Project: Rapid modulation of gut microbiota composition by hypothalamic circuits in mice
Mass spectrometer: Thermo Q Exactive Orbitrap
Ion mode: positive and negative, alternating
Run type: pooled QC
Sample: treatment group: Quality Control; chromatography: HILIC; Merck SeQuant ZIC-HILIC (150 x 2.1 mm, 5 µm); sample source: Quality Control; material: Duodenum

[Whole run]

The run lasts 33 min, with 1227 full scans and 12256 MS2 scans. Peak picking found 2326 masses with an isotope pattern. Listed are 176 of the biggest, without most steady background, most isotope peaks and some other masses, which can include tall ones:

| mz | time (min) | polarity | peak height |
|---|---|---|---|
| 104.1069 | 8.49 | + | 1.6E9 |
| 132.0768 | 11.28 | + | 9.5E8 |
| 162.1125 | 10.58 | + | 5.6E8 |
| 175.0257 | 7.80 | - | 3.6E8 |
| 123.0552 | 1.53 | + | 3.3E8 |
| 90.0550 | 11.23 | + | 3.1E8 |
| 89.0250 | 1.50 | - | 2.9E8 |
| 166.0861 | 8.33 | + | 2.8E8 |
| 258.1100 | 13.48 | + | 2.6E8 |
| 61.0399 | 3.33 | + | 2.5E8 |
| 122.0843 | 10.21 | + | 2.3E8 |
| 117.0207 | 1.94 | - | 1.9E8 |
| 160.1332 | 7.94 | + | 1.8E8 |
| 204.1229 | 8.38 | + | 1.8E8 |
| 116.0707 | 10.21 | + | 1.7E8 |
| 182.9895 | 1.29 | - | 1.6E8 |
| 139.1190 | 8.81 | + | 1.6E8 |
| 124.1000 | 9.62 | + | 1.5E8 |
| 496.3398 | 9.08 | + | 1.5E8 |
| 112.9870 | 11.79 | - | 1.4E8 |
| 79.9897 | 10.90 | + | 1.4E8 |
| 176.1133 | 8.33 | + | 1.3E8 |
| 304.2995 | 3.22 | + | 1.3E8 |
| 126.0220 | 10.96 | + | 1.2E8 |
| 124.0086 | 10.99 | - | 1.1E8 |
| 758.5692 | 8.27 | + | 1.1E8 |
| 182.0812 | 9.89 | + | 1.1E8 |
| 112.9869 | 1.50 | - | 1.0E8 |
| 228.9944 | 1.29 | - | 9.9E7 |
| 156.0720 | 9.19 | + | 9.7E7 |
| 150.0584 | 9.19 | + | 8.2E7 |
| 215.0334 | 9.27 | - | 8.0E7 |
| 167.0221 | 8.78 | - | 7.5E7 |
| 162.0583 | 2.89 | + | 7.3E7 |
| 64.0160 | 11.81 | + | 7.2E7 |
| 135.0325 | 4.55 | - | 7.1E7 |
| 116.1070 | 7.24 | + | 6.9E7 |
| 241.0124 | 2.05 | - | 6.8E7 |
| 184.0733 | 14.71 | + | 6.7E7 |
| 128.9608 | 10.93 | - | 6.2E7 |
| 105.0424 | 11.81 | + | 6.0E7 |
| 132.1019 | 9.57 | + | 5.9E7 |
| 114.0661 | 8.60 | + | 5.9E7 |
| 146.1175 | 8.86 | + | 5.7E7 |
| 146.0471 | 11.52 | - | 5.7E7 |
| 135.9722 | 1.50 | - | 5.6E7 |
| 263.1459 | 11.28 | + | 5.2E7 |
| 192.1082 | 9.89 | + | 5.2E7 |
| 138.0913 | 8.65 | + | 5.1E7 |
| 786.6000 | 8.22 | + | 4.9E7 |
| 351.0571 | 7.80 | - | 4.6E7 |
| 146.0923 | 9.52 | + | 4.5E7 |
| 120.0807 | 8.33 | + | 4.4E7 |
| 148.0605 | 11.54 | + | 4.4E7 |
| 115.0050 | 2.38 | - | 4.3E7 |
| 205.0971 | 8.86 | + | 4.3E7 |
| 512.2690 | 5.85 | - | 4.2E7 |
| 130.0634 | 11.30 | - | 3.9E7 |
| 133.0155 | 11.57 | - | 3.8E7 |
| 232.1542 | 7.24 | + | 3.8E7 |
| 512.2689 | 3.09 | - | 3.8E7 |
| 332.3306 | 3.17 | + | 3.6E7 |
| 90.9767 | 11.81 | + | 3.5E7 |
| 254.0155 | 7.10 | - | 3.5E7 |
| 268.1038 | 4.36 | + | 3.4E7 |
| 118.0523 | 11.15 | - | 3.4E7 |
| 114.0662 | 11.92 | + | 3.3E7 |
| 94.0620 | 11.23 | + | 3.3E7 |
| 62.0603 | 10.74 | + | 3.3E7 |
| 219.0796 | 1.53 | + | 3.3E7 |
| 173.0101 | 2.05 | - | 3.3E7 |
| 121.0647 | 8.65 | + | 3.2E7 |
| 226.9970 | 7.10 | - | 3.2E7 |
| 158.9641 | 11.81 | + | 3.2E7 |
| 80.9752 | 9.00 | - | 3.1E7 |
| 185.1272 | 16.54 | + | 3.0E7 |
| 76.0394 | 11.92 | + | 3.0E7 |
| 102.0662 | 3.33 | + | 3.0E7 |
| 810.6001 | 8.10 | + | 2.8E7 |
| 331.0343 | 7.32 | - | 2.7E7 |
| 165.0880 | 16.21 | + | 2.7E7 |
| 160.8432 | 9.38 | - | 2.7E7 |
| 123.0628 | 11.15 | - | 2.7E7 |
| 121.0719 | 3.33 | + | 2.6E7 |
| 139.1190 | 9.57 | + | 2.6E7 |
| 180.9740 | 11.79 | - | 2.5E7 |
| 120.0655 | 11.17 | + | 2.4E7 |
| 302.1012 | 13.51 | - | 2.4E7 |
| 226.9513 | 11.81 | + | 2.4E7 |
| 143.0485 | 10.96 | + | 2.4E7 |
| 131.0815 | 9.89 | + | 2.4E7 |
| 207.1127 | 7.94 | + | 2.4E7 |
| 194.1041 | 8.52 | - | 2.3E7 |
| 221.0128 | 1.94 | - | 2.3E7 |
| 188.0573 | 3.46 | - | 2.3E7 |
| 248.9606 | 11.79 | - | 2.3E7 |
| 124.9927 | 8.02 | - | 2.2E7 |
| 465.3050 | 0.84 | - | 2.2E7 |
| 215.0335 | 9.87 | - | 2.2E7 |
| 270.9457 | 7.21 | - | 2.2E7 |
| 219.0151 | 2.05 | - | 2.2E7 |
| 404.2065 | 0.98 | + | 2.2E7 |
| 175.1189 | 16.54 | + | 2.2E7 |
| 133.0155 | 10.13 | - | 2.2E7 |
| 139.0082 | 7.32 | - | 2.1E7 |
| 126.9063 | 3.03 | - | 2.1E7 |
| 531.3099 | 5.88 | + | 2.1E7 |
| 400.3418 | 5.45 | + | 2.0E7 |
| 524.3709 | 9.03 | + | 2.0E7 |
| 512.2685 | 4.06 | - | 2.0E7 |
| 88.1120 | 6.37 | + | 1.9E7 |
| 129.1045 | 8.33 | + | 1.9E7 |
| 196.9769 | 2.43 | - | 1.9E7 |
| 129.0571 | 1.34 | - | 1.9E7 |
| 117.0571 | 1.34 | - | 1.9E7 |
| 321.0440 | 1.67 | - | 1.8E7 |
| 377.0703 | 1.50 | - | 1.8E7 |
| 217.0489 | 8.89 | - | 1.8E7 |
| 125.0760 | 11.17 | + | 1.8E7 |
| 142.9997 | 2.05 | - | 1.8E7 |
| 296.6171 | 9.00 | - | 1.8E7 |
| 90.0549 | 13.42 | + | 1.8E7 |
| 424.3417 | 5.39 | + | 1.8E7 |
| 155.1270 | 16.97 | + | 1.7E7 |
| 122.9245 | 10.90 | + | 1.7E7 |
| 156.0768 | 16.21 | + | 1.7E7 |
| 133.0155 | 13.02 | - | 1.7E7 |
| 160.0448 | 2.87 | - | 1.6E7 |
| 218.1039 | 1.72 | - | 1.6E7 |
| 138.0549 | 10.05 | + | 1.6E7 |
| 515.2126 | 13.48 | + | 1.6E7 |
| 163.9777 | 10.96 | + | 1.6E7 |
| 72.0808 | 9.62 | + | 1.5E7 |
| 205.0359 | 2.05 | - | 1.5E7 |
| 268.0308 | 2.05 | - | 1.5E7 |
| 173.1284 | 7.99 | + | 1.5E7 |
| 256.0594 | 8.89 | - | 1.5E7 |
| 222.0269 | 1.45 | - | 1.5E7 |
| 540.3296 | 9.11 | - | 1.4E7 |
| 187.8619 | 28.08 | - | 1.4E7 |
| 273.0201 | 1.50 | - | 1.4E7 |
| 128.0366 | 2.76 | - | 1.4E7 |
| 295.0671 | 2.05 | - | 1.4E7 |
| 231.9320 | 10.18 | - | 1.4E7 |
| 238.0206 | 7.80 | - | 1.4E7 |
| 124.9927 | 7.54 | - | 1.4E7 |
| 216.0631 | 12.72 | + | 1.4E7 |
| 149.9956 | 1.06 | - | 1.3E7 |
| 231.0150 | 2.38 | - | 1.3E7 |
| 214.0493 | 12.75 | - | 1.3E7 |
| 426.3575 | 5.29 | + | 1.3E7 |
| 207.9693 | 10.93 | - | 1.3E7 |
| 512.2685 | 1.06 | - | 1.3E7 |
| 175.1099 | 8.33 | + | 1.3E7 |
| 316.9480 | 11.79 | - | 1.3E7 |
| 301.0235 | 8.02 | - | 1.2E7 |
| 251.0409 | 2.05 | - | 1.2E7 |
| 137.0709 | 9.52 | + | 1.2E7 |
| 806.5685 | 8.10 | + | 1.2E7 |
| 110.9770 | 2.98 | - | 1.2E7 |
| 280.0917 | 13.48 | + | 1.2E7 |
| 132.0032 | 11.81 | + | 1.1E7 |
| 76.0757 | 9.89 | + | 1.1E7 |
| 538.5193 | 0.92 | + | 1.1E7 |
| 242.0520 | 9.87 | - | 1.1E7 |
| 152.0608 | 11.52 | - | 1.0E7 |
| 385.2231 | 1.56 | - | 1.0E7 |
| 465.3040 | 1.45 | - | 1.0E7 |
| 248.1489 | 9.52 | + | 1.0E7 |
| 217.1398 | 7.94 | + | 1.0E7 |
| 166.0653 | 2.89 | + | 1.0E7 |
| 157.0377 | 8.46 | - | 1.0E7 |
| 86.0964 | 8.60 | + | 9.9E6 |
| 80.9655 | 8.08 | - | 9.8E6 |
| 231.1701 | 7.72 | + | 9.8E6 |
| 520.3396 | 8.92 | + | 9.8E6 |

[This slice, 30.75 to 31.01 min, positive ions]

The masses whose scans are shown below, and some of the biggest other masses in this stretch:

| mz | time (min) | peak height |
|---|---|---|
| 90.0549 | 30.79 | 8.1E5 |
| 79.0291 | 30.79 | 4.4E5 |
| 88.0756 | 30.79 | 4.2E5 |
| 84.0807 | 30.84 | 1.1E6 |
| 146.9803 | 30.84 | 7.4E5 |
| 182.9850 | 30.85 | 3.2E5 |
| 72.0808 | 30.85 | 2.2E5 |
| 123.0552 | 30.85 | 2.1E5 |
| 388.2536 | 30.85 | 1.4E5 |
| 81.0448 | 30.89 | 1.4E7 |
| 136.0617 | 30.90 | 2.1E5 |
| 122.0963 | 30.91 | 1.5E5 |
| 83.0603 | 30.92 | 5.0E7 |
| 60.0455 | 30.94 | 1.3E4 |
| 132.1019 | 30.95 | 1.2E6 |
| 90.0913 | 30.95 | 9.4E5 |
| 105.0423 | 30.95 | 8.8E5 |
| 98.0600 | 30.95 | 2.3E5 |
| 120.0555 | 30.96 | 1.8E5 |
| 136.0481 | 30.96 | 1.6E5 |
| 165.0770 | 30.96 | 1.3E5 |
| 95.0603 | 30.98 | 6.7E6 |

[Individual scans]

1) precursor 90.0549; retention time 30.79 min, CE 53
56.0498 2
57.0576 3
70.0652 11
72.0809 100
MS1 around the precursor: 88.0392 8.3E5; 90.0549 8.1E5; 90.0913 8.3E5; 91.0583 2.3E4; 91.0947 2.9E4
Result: Ion formula C3H8NO2+; adduct and structure open. Much of the strong signal is not assigned to this ion. The spectrum may be mixed.

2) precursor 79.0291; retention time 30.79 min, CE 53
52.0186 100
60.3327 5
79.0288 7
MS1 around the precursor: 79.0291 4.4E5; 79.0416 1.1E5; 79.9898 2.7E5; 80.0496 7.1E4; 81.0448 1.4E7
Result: Losses from the precursor: HCN to 52.0186. Ion formula C4H3N2+; adduct and structure open. A better scan would help confirm this.
Possible structures for C4H2N2 [M+H]+ (probability):
  fumaronitrile, N#CC=CC#N 0.10
  other 0.90

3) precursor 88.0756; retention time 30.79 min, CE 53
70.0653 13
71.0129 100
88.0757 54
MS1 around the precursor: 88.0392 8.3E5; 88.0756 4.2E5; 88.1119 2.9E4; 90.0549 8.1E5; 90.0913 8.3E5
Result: Ion C4H10NO+, likely [M+H]+ of C4H9NO; structure open. Much of the strong signal is not assigned to this ion. The spectrum may be mixed.

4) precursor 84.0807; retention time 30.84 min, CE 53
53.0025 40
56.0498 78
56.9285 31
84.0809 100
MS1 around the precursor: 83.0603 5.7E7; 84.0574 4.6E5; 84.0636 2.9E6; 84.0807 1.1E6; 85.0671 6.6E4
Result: Losses from the precursor: C2H4 to 56.0498. Ion C5H10N+, likely [M+H]+ of C5H9N; structure open. The spectrum may be mixed.
Possible structures for C5H9N [M+H]+ (probability):
  Pentanenitrile, CCCCC#N 0.33
  2-Methylbutyronitrile, CCC(C)C#N 0.03
  other 0.64

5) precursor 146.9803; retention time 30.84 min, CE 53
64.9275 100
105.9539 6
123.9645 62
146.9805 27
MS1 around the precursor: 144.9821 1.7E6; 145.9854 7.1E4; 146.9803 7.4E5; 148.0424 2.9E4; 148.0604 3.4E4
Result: Likely inorganic or metal-containing ion.

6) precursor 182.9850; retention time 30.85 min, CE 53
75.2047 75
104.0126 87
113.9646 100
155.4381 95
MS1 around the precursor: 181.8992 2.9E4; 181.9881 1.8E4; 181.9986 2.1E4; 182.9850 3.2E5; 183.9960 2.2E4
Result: Likely inorganic or metal-containing ion. A better scan would help confirm this.

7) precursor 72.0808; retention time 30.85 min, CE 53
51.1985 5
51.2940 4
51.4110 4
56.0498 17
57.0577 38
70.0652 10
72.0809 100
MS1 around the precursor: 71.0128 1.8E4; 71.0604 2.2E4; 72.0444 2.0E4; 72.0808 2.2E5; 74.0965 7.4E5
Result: Ion formula C4H10N+; adduct and structure open.

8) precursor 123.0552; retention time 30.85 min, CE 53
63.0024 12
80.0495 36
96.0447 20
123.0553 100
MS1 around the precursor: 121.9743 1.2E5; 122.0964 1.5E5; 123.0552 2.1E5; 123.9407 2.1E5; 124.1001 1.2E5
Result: Losses from the precursor: HCN to 96.0447, HNCO to 80.0495. Ion C6H7N2O+, likely [M+H]+ of C6H6N2O; structure open.
Possible structures for C6H6N2O [M+H]+ (probability):
  Nicotinamide, NC(=O)c1cccnc1 0.48
  Isonicotinamide, NC(=O)c1ccncc1 0.20
  other 0.32

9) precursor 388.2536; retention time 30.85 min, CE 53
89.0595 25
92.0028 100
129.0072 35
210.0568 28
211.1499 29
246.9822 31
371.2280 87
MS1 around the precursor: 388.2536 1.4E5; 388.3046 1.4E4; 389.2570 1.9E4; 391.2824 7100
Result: Losses from the precursor: NH3 to 371.2280. Best ion formula, uncertain: C16H38NO9+. A better scan would help confirm this.

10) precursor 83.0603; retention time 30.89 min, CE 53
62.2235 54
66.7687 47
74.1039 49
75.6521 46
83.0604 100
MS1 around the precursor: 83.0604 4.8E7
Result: Ion formula C4H7N2+; adduct and structure open. A better scan would help confirm this. Much of the strong signal is not assigned to this ion.

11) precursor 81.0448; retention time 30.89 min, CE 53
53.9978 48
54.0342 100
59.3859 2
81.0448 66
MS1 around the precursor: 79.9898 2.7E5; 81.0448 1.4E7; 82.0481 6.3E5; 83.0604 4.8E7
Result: Losses from the precursor: HCN to 54.0342. Ion C4H5N2+, likely [M+H]+ of C4H4N2; structure open.
Possible structures for C4H4N2 [M+H]+ (probability):
  Pyrimidine, c1cncnc1 0.29
  Pyridazine, c1ccnnc1 0.07
  Pyrazine, c1cnccn1 0.07
  other 0.57

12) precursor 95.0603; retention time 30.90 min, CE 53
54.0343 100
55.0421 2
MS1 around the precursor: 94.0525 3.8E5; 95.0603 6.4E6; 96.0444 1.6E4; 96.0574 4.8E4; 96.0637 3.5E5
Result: Ion formula C5H7N2+; adduct and structure open.

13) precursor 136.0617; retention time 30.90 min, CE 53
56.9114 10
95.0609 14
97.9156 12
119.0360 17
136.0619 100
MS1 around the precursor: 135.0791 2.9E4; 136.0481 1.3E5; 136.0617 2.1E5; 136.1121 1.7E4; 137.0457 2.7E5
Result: Losses from the precursor: NH3 to 119.0360. Best ion formula, uncertain: C5H6N5+.

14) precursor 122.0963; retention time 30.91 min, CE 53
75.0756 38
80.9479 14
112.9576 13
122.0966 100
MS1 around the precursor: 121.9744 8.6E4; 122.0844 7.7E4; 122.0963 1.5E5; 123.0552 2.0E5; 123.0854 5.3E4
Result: Best ion formula, uncertain: C8H12N+. The spectrum may be mixed.

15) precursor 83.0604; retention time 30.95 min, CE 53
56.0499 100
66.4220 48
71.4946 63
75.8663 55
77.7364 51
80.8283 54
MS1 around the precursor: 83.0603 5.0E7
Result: Losses from the precursor: HCN to 56.0499. Ion formula C4H7N2+; adduct and structure open. A better scan would help confirm this. Much of the strong signal is not assigned to this ion.

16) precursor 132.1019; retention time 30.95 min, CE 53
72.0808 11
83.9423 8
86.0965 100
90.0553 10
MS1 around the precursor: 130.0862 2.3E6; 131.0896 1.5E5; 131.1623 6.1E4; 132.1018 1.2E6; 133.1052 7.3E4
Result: Losses from the precursor: C3H6 to 90.0553, CH2O2 to 86.0965, C2H4O2 to 72.0808. Assigned product ions: 90.0553 C3H8NO2+, 86.0965 C5H12N+, 72.0808 C4H10N+. Ion C6H14NO2+, likely [M+H]+ of C6H13NO2; structure open. Class: Carboxylic acids and derivatives.
Possible structures for C6H13NO2 [M+H]+ (probability):
  Isoleucine, CCC(C)C(N)C(=O)O 0.17
  Leucine, CC(C)CC(N)C(=O)O 0.04
  other 0.79

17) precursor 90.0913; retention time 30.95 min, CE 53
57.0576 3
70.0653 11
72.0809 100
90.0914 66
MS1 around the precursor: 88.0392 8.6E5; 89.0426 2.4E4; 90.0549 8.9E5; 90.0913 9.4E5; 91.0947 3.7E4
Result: Losses from the precursor: H2O to 72.0809. Likely Dimethylethanolamine, CN(C)CCO (C4H11NO, [M+H]+). Class: Organonitrogen compounds.
Possible structures for C4H11NO [M+H]+ (probability):
  Dimethylethanolamine, CN(C)CCO 0.77
  other 0.23

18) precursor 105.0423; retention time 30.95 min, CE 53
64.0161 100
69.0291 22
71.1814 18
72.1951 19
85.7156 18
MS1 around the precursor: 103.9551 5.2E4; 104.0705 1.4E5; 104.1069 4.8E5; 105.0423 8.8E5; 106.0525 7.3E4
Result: Ion formula C4H6N2Na+; adduct and structure open. Another ion of the same compound would help confirm this.

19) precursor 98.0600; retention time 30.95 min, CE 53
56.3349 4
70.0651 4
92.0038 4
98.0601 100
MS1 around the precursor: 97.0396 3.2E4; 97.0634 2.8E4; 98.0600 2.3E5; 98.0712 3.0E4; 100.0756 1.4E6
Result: Losses from the precursor: CO to 70.0651. Ion formula C5H8NO+; adduct and structure open. A better scan would help confirm this.

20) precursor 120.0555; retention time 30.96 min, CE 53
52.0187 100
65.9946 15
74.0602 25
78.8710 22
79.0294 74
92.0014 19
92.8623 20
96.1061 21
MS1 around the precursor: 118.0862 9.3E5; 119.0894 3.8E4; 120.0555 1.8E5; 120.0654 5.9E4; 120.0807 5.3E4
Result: Ion formula C6H6N3+; adduct and structure open. A better scan would help confirm this.

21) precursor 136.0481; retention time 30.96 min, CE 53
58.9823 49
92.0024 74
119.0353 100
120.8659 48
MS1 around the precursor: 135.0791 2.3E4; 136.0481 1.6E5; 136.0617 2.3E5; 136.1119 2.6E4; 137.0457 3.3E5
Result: Ion formula C4H7N3NaO+; adduct and structure open. Another ion of the same compound would help confirm this. The spectrum may be mixed.

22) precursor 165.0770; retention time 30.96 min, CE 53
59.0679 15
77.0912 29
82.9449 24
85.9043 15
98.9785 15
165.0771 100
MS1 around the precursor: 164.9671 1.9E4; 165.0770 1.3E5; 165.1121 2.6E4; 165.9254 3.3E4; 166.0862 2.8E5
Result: Ion formula C7H9N4O+; adduct and structure open. A better scan would help confirm this.

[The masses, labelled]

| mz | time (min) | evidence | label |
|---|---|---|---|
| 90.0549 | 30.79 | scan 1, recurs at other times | probably C3H8NO2+ (the spectrum may be mixed) (perhaps background, or a peak's tail) |
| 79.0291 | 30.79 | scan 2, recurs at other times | probably C4H3N2+ (perhaps background, or a peak's tail) |
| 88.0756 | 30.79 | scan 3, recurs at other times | probably C4H9NO [M+H]+ (the spectrum may be mixed) (perhaps background, or a peak's tail) |
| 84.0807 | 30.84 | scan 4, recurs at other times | probably C5H9N [M+H]+ (the spectrum may be mixed) (perhaps background, or a peak's tail) |
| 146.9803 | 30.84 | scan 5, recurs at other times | probably an inorganic or metal-containing ion (perhaps background, or a peak's tail) |
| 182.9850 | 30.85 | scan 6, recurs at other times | probably an inorganic or metal-containing ion (perhaps background, or a peak's tail) |
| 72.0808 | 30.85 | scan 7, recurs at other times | C4H10N+ (perhaps background, or a peak's tail) |
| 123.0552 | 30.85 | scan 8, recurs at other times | probably C6H6N2O [M+H]+ (perhaps background, or a peak's tail) |
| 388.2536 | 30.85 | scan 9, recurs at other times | tentatively C16H38NO9+ (perhaps background, or a peak's tail) |
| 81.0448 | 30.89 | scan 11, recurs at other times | probably C4H4N2 [M+H]+ (perhaps background, or a peak's tail) |
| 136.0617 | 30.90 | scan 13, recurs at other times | tentatively C5H6N5+ (perhaps background, or a peak's tail) |
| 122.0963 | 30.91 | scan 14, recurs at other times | tentatively C8H12N+ (the spectrum may be mixed) (perhaps background, or a peak's tail) |
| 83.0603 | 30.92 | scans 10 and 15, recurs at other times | probably C4H7N2+ (the spectrum may be mixed) (perhaps background, or a peak's tail) |
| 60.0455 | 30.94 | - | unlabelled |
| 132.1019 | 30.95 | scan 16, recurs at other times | probably C6H13NO2 [M+H]+ (perhaps background, or a peak's tail) |
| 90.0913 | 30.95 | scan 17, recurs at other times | likely Dimethylethanolamine, C4H11NO [M+H]+ (perhaps background, or a peak's tail) |
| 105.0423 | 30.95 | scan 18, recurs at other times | probably C4H6N2Na+ (perhaps background, or a peak's tail) |
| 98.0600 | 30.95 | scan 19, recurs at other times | probably C5H8NO+ (perhaps background, or a peak's tail) |
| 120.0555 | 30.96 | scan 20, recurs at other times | probably C6H6N3+ (perhaps background, or a peak's tail) |
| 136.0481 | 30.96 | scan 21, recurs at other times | probably C4H7N3NaO+ (the spectrum may be mixed) (perhaps background, or a peak's tail) |
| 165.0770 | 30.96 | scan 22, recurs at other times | probably C7H9N4O+ (perhaps background, or a peak's tail) |
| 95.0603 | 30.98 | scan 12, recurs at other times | C5H7N2+ (perhaps background, or a peak's tail) |